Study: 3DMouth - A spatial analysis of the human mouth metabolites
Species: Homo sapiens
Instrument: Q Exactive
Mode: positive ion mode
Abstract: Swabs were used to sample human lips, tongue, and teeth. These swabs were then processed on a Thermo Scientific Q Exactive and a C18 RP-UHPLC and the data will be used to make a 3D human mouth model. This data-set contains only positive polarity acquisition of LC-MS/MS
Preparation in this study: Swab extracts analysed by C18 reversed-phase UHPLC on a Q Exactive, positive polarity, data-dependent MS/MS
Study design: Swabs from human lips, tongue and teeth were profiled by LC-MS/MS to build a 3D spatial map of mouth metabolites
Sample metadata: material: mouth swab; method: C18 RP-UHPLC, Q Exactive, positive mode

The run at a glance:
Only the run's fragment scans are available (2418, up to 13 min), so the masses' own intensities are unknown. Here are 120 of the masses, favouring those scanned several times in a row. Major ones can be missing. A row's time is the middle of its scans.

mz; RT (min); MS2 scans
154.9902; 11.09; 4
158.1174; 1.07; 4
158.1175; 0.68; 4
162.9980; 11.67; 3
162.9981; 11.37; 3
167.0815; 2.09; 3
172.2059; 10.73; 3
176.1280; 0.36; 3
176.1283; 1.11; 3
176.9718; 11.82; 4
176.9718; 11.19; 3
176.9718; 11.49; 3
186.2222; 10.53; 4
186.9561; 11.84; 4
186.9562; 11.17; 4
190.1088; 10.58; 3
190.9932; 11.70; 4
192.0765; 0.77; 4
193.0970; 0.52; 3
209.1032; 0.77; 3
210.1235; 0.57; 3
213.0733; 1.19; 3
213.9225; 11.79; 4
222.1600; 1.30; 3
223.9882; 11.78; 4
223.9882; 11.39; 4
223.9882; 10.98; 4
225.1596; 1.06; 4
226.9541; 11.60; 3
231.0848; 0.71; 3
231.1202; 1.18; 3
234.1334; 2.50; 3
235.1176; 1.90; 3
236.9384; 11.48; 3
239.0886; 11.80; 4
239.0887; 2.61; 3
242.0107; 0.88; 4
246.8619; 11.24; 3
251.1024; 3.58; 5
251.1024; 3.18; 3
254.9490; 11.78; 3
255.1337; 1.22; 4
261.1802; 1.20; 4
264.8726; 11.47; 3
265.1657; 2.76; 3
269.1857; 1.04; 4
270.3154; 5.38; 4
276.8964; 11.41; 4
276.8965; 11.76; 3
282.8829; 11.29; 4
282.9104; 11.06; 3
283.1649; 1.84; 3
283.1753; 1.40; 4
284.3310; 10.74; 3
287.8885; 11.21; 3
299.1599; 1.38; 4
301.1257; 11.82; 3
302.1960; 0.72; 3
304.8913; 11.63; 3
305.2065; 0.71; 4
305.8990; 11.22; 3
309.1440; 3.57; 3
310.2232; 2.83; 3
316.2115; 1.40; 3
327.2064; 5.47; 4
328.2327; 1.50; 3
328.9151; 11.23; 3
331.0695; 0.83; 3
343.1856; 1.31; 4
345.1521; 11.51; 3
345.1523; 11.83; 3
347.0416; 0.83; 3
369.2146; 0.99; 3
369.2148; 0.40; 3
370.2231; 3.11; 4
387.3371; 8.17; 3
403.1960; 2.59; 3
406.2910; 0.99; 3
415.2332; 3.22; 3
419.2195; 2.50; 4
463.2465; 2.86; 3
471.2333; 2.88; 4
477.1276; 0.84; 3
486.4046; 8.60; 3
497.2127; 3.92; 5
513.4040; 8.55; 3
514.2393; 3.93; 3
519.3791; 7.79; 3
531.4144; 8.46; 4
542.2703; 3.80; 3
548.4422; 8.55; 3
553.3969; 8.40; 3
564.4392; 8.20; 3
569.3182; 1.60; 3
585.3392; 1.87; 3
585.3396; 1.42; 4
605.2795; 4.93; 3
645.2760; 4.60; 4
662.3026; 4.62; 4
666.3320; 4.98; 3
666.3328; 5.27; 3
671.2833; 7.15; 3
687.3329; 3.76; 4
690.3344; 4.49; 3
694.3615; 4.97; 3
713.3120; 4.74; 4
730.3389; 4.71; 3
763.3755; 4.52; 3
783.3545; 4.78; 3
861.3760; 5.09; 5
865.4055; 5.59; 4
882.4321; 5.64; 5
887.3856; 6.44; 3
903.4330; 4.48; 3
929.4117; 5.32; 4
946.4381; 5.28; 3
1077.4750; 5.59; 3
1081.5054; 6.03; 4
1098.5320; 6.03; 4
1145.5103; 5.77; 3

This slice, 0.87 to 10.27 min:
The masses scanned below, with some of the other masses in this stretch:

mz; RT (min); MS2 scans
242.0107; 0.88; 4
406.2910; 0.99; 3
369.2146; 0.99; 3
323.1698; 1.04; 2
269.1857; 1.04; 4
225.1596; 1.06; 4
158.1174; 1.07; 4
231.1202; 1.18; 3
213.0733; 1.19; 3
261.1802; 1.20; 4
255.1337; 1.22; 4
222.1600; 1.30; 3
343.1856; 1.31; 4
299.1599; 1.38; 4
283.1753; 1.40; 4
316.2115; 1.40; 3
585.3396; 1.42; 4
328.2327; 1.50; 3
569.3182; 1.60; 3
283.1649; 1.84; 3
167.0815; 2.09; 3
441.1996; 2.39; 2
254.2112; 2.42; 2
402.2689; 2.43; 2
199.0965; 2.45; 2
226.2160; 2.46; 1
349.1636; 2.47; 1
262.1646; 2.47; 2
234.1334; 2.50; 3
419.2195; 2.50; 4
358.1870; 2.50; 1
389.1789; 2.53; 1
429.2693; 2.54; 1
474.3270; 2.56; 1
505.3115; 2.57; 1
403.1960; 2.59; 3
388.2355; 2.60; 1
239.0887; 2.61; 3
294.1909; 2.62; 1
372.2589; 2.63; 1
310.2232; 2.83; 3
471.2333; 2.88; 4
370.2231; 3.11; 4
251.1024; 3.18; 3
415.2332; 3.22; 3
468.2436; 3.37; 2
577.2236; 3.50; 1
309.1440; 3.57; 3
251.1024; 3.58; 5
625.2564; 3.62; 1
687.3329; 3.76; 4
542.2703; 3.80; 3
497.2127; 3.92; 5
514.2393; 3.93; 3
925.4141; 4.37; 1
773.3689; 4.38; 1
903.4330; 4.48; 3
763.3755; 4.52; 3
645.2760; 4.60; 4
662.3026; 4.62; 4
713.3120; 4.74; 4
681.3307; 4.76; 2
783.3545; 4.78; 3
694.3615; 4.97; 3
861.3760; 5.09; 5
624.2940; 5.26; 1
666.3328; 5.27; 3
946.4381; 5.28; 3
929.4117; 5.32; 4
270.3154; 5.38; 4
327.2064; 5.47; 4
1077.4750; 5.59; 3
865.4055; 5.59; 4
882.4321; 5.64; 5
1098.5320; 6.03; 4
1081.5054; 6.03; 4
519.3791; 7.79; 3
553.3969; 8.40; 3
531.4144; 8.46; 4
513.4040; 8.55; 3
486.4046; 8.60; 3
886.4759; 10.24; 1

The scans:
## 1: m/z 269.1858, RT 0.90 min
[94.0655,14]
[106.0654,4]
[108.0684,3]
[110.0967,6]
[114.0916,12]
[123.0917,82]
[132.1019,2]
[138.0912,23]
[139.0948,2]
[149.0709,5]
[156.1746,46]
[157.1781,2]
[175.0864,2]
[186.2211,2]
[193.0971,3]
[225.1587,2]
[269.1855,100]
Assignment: The ion is C14H25N2O3+. Estimated probability 0.96.
Assigned peaks: 269.1855 = C14H25N2O3+ precursor; 156.1746 = C10H22N+; 138.0912 = C8H12NO+; 123.0917 = C7H11N2+; 114.0916 = C6H12NO+; 110.0967 = C7H12N+; 106.0654 = C7H8N+; 94.0655 = C6H8N+

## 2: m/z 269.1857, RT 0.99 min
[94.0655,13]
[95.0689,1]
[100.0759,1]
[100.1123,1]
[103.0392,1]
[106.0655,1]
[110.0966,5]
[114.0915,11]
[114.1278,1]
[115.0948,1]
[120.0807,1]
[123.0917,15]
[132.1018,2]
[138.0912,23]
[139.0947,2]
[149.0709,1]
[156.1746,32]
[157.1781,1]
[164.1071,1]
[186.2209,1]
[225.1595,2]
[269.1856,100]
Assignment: The ion is C14H25N2O3+. Estimated probability 0.96.
Assigned peaks: 269.1856 = C14H25N2O3+ precursor; 225.1595 = C12H21N2O2+ loss of C2H4O; 156.1746 = C10H22N+; 138.0912 = C8H12NO+; 132.1018 = C6H14NO2+; 123.0917 = C7H11N2+; 114.0915 = C6H12NO+; 110.0966 = C7H12N+; 94.0655 = C6H8N+

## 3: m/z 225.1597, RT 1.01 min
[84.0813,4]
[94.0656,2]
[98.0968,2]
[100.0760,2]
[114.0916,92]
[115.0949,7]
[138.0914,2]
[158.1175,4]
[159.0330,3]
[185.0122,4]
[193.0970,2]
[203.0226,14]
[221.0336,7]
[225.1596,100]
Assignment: Ion C12H21N2O2+, likely [M+H]+ of C12H20N2O2; structure open. Estimated probability 0.95.
Assigned peaks: 225.1596 = C12H21N2O2+ precursor; 158.1175 = C8H16NO2+ loss of C4H5N; 114.0916 = C6H12NO+; 84.0813 = C5H10N+

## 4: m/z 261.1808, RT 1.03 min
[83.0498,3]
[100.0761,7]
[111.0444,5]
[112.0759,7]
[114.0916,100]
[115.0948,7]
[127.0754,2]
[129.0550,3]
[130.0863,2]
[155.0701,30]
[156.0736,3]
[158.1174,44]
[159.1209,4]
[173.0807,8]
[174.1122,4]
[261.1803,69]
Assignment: Ion C12H25N2O4+, likely [M+H]+ of C12H24N2O4; structure open. Estimated probability 0.96.
Assigned peaks: 261.1803 = C12H25N2O4+ precursor; 158.1174 = C8H16NO2+; 114.0916 = C6H12NO+; 112.0759 = C6H10NO+; 111.0444 = C6H7O2+; 100.0761 = C5H10NO+
Ranked candidates for C12H24N2O4 [M+H]+: [O-][N+]1(CCOCCN2CCOCC2)CCOCC1 (in silico): 12%; other: 88%

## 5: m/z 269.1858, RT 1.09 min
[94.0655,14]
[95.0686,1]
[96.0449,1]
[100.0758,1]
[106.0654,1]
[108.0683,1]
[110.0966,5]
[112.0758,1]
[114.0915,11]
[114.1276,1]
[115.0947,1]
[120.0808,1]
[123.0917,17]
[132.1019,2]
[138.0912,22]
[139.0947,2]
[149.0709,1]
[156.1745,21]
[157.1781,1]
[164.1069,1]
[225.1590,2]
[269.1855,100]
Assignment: The ion is C14H25N2O3+. Estimated probability 0.96.
Assigned peaks: 269.1855 = C14H25N2O3+ precursor; 225.1590 = C12H21N2O2+ loss of C2H4O; 164.1069 = C10H14NO+; 156.1745 = C10H22N+; 138.0912 = C8H12NO+; 132.1019 = C6H14NO2+; 123.0917 = C7H11N2+; 120.0808 = C8H10N+; 114.0915 = C6H12NO+; 110.0966 = C7H12N+; 100.0758 = C5H10NO+; 94.0655 = C6H8N+

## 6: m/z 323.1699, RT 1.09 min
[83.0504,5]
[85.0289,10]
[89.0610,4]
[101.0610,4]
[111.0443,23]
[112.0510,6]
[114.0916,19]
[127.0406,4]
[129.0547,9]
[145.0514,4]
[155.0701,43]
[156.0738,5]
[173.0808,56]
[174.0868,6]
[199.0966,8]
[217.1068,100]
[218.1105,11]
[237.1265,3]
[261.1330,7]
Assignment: The ion is C14H27O8+. Estimated probability 0.98. Likely class: Fatty Acyls.
Assigned peaks: 261.1330 = C12H21O6+ loss of C2H6O2; 129.0547 = C6H9O3+; 127.0406 = C6H7O3+; 111.0443 = C6H7O2+; 101.0610 = C5H9O2+; 89.0610 = C4H9O2+; 85.0289 = C4H5O2+; 83.0504 = C5H7O+

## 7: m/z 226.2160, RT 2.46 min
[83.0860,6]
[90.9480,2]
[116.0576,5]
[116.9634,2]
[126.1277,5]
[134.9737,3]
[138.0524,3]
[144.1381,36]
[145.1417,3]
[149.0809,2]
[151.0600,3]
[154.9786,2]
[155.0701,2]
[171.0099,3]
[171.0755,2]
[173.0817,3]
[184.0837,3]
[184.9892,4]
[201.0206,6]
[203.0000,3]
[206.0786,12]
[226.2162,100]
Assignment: Ion C14H28NO+, likely [M+H]+ of C14H27NO; structure open. Estimated probability 0.89.
Assigned peaks: 226.2162 = C14H28NO+ precursor; 144.1381 = C8H18NO+ loss of C6H10; 126.1277 = C8H16N+; 83.0860 = C6H11+
Ranked candidates for C14H27NO [M+H]+: 2-(dicyclohexylamino)ethanol, OCCN(C1CCCCC1)C1CCCCC1: 27%; N-cyclohexyloctanamide, CCCCCCCC(=O)NC1CCCCC1: 5%; other: 68%

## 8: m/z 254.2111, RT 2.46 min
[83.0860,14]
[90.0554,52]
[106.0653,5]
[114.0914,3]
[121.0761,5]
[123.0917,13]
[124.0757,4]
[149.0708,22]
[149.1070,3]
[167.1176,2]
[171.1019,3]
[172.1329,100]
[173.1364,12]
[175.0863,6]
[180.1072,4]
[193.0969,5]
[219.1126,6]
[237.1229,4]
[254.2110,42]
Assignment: Best ion formula, uncertain: C15H28NO2+. This scan alone may not settle the call. Estimated probability 0.87.
Assigned peaks: 254.2110 = C15H28NO2+ precursor; 172.1329 = C9H18NO2+ loss of C6H10; 106.0653 = C7H8N+; 90.0554 = C3H8NO2+; 83.0860 = C6H11+

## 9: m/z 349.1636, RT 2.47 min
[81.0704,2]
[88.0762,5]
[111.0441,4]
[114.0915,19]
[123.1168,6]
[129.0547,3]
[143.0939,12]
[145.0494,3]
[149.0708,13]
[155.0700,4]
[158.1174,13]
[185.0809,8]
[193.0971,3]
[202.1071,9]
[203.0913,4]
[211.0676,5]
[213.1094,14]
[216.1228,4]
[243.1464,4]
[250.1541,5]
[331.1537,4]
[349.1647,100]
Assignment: Losses from the precursor: H2O to 331.1537. Small ions: 88.0762 C4H10NO+. Tentative formulas, best first: C14H25N2O8+ 0.14.

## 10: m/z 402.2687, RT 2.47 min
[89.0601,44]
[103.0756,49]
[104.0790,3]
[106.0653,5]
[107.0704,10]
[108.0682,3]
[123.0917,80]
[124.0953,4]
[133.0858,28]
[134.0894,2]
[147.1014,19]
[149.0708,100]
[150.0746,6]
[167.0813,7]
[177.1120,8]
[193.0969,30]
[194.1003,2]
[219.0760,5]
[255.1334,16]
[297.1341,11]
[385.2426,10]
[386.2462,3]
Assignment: Best ion formula, uncertain: C17H40NO9+. Much of the strong signal is not assigned to this ion.

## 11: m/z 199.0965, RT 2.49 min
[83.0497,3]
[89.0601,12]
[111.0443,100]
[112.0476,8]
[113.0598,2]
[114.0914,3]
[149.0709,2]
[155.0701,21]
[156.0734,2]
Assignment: Best ion formula, uncertain: C10H15O4+. Estimated probability 0.69.
Assigned peaks: 111.0443 = C6H7O2+ loss of C4H8O2; 89.0601 = C4H9O2+

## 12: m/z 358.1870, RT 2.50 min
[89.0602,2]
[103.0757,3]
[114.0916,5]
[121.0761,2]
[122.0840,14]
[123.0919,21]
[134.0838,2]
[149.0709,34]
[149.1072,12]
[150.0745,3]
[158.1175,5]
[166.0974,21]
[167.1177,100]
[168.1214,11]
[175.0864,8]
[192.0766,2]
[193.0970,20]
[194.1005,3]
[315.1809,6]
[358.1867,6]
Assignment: Ion C18H24N5O3+, likely [M+H]+ of C18H23N5O3; structure open. Estimated probability 0.86.
Assigned peaks: 358.1867 = C18H24N5O3+ precursor; 315.1809 = C17H23N4O2+ loss of HNCO; 193.0970 = C10H13N2O2+; 175.0864 = C10H11N2O+; 167.1177 = C9H15N2O+; 166.0974 = C8H12N3O+; 158.1175 = C8H16NO2+; 149.1072 = C9H13N2+; 149.0709 = C8H9N2O+; 123.0919 = C7H11N2+; 114.0916 = C6H12NO+

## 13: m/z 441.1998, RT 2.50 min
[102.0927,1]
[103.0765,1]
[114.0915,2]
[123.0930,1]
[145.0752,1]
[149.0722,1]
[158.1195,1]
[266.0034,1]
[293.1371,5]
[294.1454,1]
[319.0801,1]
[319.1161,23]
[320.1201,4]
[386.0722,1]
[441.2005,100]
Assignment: Ion C23H26N6NaO2+, likely [M+Na]+ of C23H26N6O2; structure open. Estimated probability 0.89. Likely class: Benzene and substituted derivatives. This ion alone may not settle the call.
Assigned peaks: 441.2005 = C23H26N6NaO2+ precursor; 294.1454 = C17H21NNaO2+; 158.1195 = C8H16NO2+; 149.0722 = C8H9N2O+; 123.0930 = C7H11N2+; 114.0915 = C6H12NO+; 102.0927 = C5H12NO+

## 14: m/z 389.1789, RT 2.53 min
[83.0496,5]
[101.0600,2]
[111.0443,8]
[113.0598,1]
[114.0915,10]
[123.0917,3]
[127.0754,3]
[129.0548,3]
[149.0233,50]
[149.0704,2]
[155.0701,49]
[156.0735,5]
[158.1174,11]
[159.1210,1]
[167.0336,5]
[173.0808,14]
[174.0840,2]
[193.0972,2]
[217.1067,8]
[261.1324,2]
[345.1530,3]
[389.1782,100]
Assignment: Tentatively 1,4,7,14,17-pentaoxacyclotricosane-8,13,18,23-tetrone, O=C1CCCCC(=O)OCCOC(=O)CCCCC(=O)OCCOCCO1 (C18H28O9, [M+H]+). Estimated probability 0.63.
Assigned peaks: 389.1782 = C18H29O9+ precursor; 345.1530 = C16H25O8+ loss of C2H4O; 167.0336 = C8H7O4+; 149.0233 = C8H5O3+; 129.0548 = C6H9O3+; 127.0754 = C7H11O2+; 111.0443 = C6H7O2+; 83.0496 = C5H7O+
Ranked candidates for C18H28O9 [M+H]+: 1,4,7,14,17-pentaoxacyclotricosane-8,13,18,23-tetrone, O=C1CCCCC(=O)OCCOC(=O)CCCCC(=O)OCCOCCO1: 63%; other: 37%

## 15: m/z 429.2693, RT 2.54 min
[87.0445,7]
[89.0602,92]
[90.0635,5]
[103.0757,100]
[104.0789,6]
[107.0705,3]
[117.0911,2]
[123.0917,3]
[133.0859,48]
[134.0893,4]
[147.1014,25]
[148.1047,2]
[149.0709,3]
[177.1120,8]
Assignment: [M+H]+ of C19H40O10, probably nonaethylene glycol monomethyl ether, COCCOCCOCCOCCOCCOCCOCCOCCOCCO. Estimated probability 0.76. Likely class: Organooxygen compounds.
Assigned peaks: 177.1120 = C8H17O4+; 147.1014 = C7H15O3+ from *CCOCCOCCOC; 133.0859 = C6H13O3+; 103.0757 = C5H11O2+ from *CCOCCOC; 89.0602 = C4H9O2+; 87.0445 = C4H7O2+
Ranked candidates for C19H40O10 [M+H]+: nonaethylene glycol monomethyl ether, COCCOCCOCCOCCOCCOCCOCCOCCOCCO: 76%; other: 24%

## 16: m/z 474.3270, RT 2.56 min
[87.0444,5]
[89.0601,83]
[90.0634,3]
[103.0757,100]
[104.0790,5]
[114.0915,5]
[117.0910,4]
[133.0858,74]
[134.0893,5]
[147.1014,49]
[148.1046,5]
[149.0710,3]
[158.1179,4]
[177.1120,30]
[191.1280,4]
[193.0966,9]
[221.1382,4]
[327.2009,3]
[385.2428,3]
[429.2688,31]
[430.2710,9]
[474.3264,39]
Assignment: Ion C21H48NO10+, likely [M+NH4]+ of C21H44O10; structure open. Estimated probability 0.91. Likely class: Organooxygen compounds. This scan alone may not settle the call.
Assigned peaks: 474.3264 = C21H48NO10+ precursor; 429.2688 = C19H41O10+ loss of C2H7N; 177.1120 = C8H17O4+; 147.1014 = C7H15O3+; 133.0858 = C6H13O3+; 103.0757 = C5H11O2+; 89.0601 = C4H9O2+; 87.0444 = C4H7O2+

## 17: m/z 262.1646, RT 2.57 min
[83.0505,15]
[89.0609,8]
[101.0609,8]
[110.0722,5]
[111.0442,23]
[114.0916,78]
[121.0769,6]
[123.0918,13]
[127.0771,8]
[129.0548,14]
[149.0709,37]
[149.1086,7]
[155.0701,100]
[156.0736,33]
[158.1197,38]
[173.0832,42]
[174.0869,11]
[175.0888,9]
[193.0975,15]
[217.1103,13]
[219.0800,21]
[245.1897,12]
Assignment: Ion C12H24NO5+, likely [M+H]+ of C12H23NO5; structure open. Much of the strong signal is not assigned to this ion.

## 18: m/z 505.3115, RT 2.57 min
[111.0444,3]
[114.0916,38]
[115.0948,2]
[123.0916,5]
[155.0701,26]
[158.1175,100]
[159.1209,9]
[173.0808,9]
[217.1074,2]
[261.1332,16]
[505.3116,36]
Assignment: Best ion formula, uncertain: C24H45N2O9+. Estimated probability 0.50.
Assigned peaks: 505.3116 = C24H45N2O9+ precursor; 261.1332 = C12H21O6+; 158.1175 = C8H16NO2+; 123.0916 = C7H11N2+; 114.0916 = C6H12NO+

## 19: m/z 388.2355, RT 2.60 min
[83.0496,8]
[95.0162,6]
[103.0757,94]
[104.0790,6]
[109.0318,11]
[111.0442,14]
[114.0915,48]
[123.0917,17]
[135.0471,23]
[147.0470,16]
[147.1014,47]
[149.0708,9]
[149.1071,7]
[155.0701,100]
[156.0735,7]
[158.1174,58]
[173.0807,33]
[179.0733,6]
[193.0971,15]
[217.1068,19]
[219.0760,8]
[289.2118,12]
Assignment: Best ion formula, uncertain: C20H30N5O3+. This ion alone may not settle the call. Estimated probability 0.53.
Assigned peaks: 219.0760 = C11H11N2O3+; 193.0971 = C10H13N2O2+; 158.1174 = C8H16NO2+; 149.0708 = C8H9N2O+; 147.1014 = C7H15O3+; 123.0917 = C7H11N2+; 114.0915 = C6H12NO+; 111.0442 = C6H7O2+; 103.0757 = C5H11O2+; 83.0496 = C5H7O+

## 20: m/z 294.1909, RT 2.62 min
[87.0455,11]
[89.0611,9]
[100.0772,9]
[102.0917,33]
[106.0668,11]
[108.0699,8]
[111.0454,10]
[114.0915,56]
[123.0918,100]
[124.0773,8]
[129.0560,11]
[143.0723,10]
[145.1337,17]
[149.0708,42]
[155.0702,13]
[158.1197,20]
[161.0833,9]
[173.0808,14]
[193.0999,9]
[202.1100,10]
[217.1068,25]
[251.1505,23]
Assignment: Best ion formula, uncertain: C13H28NO6+. This scan alone may not settle the call. Estimated probability 0.77.
Assigned peaks: 251.1505 = C11H23O6+ loss of C2H5N; 158.1197 = C8H16NO2+; 143.0723 = C7H11O3+; 129.0560 = C6H9O3+; 111.0454 = C6H7O2+; 89.0611 = C4H9O2+; 87.0455 = C4H7O2+

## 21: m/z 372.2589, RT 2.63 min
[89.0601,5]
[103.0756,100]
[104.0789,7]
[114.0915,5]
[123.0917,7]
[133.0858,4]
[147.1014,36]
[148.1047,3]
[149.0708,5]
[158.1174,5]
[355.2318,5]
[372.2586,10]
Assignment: [M+NH4]+ of C16H34O8, probably COCCOCCOCCOCCOCCOCCOCCOC. Estimated probability 0.80. Likely class: Organooxygen compounds.
Assigned peaks: 372.2586 = C16H38NO8+ precursor; 355.2318 = C16H35O8+ loss of NH3; 158.1174 = C8H16NO2+; 147.1014 = C7H15O3+ from *CCOCCOCCOC; 103.0756 = C5H11O2+ from *CCOCCOC; 89.0601 = C4H9O2+ from *COCCOC
Ranked candidates for C16H34O8 [M+NH4]+: COCCOCCOCCOCCOCCOCCOCCOC: 80%; other: 20%

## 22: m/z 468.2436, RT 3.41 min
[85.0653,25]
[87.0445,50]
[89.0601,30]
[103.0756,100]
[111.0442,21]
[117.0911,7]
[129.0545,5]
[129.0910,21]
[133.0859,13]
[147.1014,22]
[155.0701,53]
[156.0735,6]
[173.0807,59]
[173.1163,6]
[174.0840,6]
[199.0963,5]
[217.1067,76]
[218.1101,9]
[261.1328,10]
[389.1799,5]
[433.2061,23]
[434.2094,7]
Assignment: Tentatively O=C(O)CCCCC(=O)OCCOCCOCCOCCOC(=O)CCCCC(=O)O or a related isomer (C20H34O11, [M+NH4]+). Estimated probability 0.50. Likely class: Carboxylic acids and derivatives.
Assigned peaks: 433.2061 = C20H33O10+ loss of H2O + NH3; 389.1799 = C18H29O9+; 261.1328 = C12H21O6+; 199.0963 = C10H15O4+; 173.1163 = C9H17O3+; 147.1014 = C7H15O3+; 133.0859 = C6H13O3+; 129.0910 = C7H13O2+; 129.0545 = C6H9O3+; 117.0911 = C6H13O2+; 111.0442 = C6H7O2+; 103.0756 = C5H11O2+; 89.0601 = C4H9O2+; 87.0445 = C4H7O2+; 85.0653 = C5H9O+
Ranked candidates for C20H34O11 [M+NH4]+: O=C(O)CCCCC(=O)OCCOCCOCCOCCOC(=O)CCCCC(=O)O: 24%; other: 76%

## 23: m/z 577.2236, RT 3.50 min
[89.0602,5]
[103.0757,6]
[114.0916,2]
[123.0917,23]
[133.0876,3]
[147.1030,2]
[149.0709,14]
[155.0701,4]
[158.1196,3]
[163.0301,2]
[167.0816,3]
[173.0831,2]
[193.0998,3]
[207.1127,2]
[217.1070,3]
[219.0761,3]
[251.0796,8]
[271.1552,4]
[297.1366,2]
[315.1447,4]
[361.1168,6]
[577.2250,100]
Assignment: Small ions: 158.1196 C8H16NO2+, 89.0602 C4H9O2+. Possible markers: 89.0602 (polyethylene glycol unit).

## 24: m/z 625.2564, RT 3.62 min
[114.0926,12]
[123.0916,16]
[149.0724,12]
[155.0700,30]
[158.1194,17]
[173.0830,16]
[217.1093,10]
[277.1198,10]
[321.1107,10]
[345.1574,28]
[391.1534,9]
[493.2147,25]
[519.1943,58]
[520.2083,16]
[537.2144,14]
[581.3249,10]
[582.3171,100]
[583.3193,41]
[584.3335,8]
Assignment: Losses from the precursor: C5H8O4 to 493.2147. Small ions: 158.1194 C8H16NO2+.

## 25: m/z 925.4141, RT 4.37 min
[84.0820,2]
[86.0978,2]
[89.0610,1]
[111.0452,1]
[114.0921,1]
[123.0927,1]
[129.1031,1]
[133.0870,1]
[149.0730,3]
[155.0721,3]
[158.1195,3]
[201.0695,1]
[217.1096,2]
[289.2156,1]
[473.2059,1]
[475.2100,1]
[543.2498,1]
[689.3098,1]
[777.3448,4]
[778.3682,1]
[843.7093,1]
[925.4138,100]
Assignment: Small ions: 158.1195 C8H16NO2+, 123.0927 C7H11N2+, 89.0610 C4H9O2+, 86.0978 C5H12N+, 84.0820 C5H10N+. Possible markers: 86.0978 (leucine or isoleucine immonium), 84.0820 (lysine or pipecolate immonium).

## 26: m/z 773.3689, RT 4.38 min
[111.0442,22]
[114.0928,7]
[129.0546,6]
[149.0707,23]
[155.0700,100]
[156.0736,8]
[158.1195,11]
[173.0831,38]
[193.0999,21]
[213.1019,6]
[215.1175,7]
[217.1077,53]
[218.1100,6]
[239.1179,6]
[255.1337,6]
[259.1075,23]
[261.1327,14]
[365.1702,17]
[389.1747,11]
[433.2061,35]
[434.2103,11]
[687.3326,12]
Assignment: Small ions: 158.1195 C8H16NO2+.

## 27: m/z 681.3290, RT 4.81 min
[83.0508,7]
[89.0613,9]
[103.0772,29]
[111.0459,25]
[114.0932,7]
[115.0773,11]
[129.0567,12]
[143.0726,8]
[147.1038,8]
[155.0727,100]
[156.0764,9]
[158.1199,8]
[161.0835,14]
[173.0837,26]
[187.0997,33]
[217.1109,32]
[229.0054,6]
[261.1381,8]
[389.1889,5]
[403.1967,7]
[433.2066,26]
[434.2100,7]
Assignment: Best ion formula, uncertain: C31H53O16+. This ion alone may not settle the call. Much of the strong signal is not assigned to this ion.

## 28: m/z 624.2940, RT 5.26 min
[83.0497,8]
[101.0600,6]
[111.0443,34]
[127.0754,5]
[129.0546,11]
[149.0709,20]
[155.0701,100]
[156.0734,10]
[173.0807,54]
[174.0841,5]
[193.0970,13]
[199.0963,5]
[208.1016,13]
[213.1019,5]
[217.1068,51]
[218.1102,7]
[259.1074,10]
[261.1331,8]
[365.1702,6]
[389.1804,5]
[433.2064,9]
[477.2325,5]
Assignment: Tentative formulas, best first: C30H46N3O9S+ 0.11.

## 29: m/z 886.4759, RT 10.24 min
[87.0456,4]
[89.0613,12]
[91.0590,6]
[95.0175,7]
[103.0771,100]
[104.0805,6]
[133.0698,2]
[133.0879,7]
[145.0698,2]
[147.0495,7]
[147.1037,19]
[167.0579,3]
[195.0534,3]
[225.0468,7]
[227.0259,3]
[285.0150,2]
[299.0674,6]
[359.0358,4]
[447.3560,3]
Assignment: Small ions: 103.0771 C5H11O2+, 89.0613 C4H9O2+.

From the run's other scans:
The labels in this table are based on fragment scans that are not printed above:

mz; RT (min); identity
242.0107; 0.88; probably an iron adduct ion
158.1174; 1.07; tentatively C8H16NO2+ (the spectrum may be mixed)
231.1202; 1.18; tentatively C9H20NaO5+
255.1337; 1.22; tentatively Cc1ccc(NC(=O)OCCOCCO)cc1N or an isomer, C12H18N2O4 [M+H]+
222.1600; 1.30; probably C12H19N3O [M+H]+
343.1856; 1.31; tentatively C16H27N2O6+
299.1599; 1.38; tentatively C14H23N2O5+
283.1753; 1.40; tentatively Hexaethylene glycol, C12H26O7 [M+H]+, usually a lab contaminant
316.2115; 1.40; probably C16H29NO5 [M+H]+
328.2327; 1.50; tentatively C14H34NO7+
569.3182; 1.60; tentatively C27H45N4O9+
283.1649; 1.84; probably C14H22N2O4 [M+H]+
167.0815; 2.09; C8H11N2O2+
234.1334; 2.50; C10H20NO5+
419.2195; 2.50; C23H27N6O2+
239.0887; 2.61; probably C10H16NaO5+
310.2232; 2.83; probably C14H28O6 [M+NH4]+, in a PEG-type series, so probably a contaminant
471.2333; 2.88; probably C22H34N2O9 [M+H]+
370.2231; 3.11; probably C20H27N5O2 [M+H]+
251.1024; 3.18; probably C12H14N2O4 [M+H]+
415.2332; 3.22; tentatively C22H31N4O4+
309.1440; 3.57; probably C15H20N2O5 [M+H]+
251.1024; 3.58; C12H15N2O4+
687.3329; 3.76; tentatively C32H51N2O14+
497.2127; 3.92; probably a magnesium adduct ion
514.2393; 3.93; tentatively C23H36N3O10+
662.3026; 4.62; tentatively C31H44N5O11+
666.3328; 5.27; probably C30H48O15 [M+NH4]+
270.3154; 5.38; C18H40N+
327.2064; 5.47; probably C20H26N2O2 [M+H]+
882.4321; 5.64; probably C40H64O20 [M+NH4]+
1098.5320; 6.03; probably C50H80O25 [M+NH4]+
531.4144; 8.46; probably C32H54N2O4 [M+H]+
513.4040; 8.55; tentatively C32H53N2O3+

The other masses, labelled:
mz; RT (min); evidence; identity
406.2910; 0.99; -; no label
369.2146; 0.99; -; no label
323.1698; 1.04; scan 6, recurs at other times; C14H27O8+ (perhaps background, or a peak's tail)
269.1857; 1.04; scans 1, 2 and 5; C14H25N2O3+
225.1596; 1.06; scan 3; probably C12H20N2O2 [M+H]+
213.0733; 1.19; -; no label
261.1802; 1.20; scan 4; probably C12H24N2O4 [M+H]+
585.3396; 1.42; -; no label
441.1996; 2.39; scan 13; probably C23H26N6O2 [M+Na]+
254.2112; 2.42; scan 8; tentatively C15H28NO2+
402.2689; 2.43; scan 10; tentatively C17H40NO9+ (the spectrum may be mixed), in a PEG-type series, so probably a contaminant
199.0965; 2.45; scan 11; tentatively C10H15O4+
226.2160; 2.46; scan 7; probably C14H27NO [M+H]+
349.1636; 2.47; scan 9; no label
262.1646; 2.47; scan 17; probably C12H23NO5 [M+H]+ (the spectrum may be mixed)
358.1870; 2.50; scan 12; probably C18H23N5O3 [M+H]+
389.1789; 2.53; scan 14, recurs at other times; tentatively 1,4,7,14,17-pentaoxacyclotricosane-8,13,18,23-tetrone, C18H28O9 [M+H]+, usually a lab contaminant (perhaps background, or a peak's tail)
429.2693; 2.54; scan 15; likely nonaethylene glycol monomethyl ether, C19H40O10 [M+H]+, usually a lab contaminant
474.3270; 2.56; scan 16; probably C21H44O10 [M+NH4]+, in a PEG-type series, so probably a contaminant
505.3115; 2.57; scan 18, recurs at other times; tentatively C24H45N2O9+ (perhaps background, or a peak's tail)
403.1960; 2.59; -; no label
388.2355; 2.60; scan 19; tentatively C20H30N5O3+
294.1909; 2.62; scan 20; tentatively C13H28NO6+
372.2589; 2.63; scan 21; likely COCCOCCOCCOCCOCCOCCOCCOC, C16H34O8 [M+NH4]+, usually a lab contaminant
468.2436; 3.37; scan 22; tentatively O=C(O)CCCCC(=O)OCCOCCOCCOCCOC(=O)CCCCC(=O)O or an isomer, C20H34O11 [M+NH4]+, usually a lab contaminant
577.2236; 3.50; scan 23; no label
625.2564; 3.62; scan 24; no label
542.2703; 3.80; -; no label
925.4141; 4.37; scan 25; no label
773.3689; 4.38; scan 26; no label
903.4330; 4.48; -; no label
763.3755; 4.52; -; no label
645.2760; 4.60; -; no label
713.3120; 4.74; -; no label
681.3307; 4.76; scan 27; tentatively C31H53O16+ (the spectrum may be mixed)
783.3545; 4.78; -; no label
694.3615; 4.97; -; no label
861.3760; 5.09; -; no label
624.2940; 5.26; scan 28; no label
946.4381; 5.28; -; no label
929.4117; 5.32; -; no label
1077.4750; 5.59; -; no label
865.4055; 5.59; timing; probably [M+H]+ of the molecule that gives 882.4321 (C40H64O20)
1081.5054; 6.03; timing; probably [M+H]+ of the molecule that gives 1098.5320 (C50H80O25)
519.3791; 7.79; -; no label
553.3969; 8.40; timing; probably [M+Na]+ of the molecule that gives 531.4144 (C32H54N2O4)
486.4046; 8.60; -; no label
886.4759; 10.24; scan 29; no label

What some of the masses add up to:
- At 5.64 min, 2 masses probably come from one molecule, C40H64O20: 882.4321 [M+NH4]+ and 865.4055 [M+H]+.
- At 6.03 min, 2 masses probably come from one molecule, C50H80O25: 1098.5320 [M+NH4]+ and 1081.5054 [M+H]+.
- At 8.46 min, 2 masses probably come from one molecule, C32H54N2O4: 531.4144 [M+H]+ and 553.3969 [M+Na]+.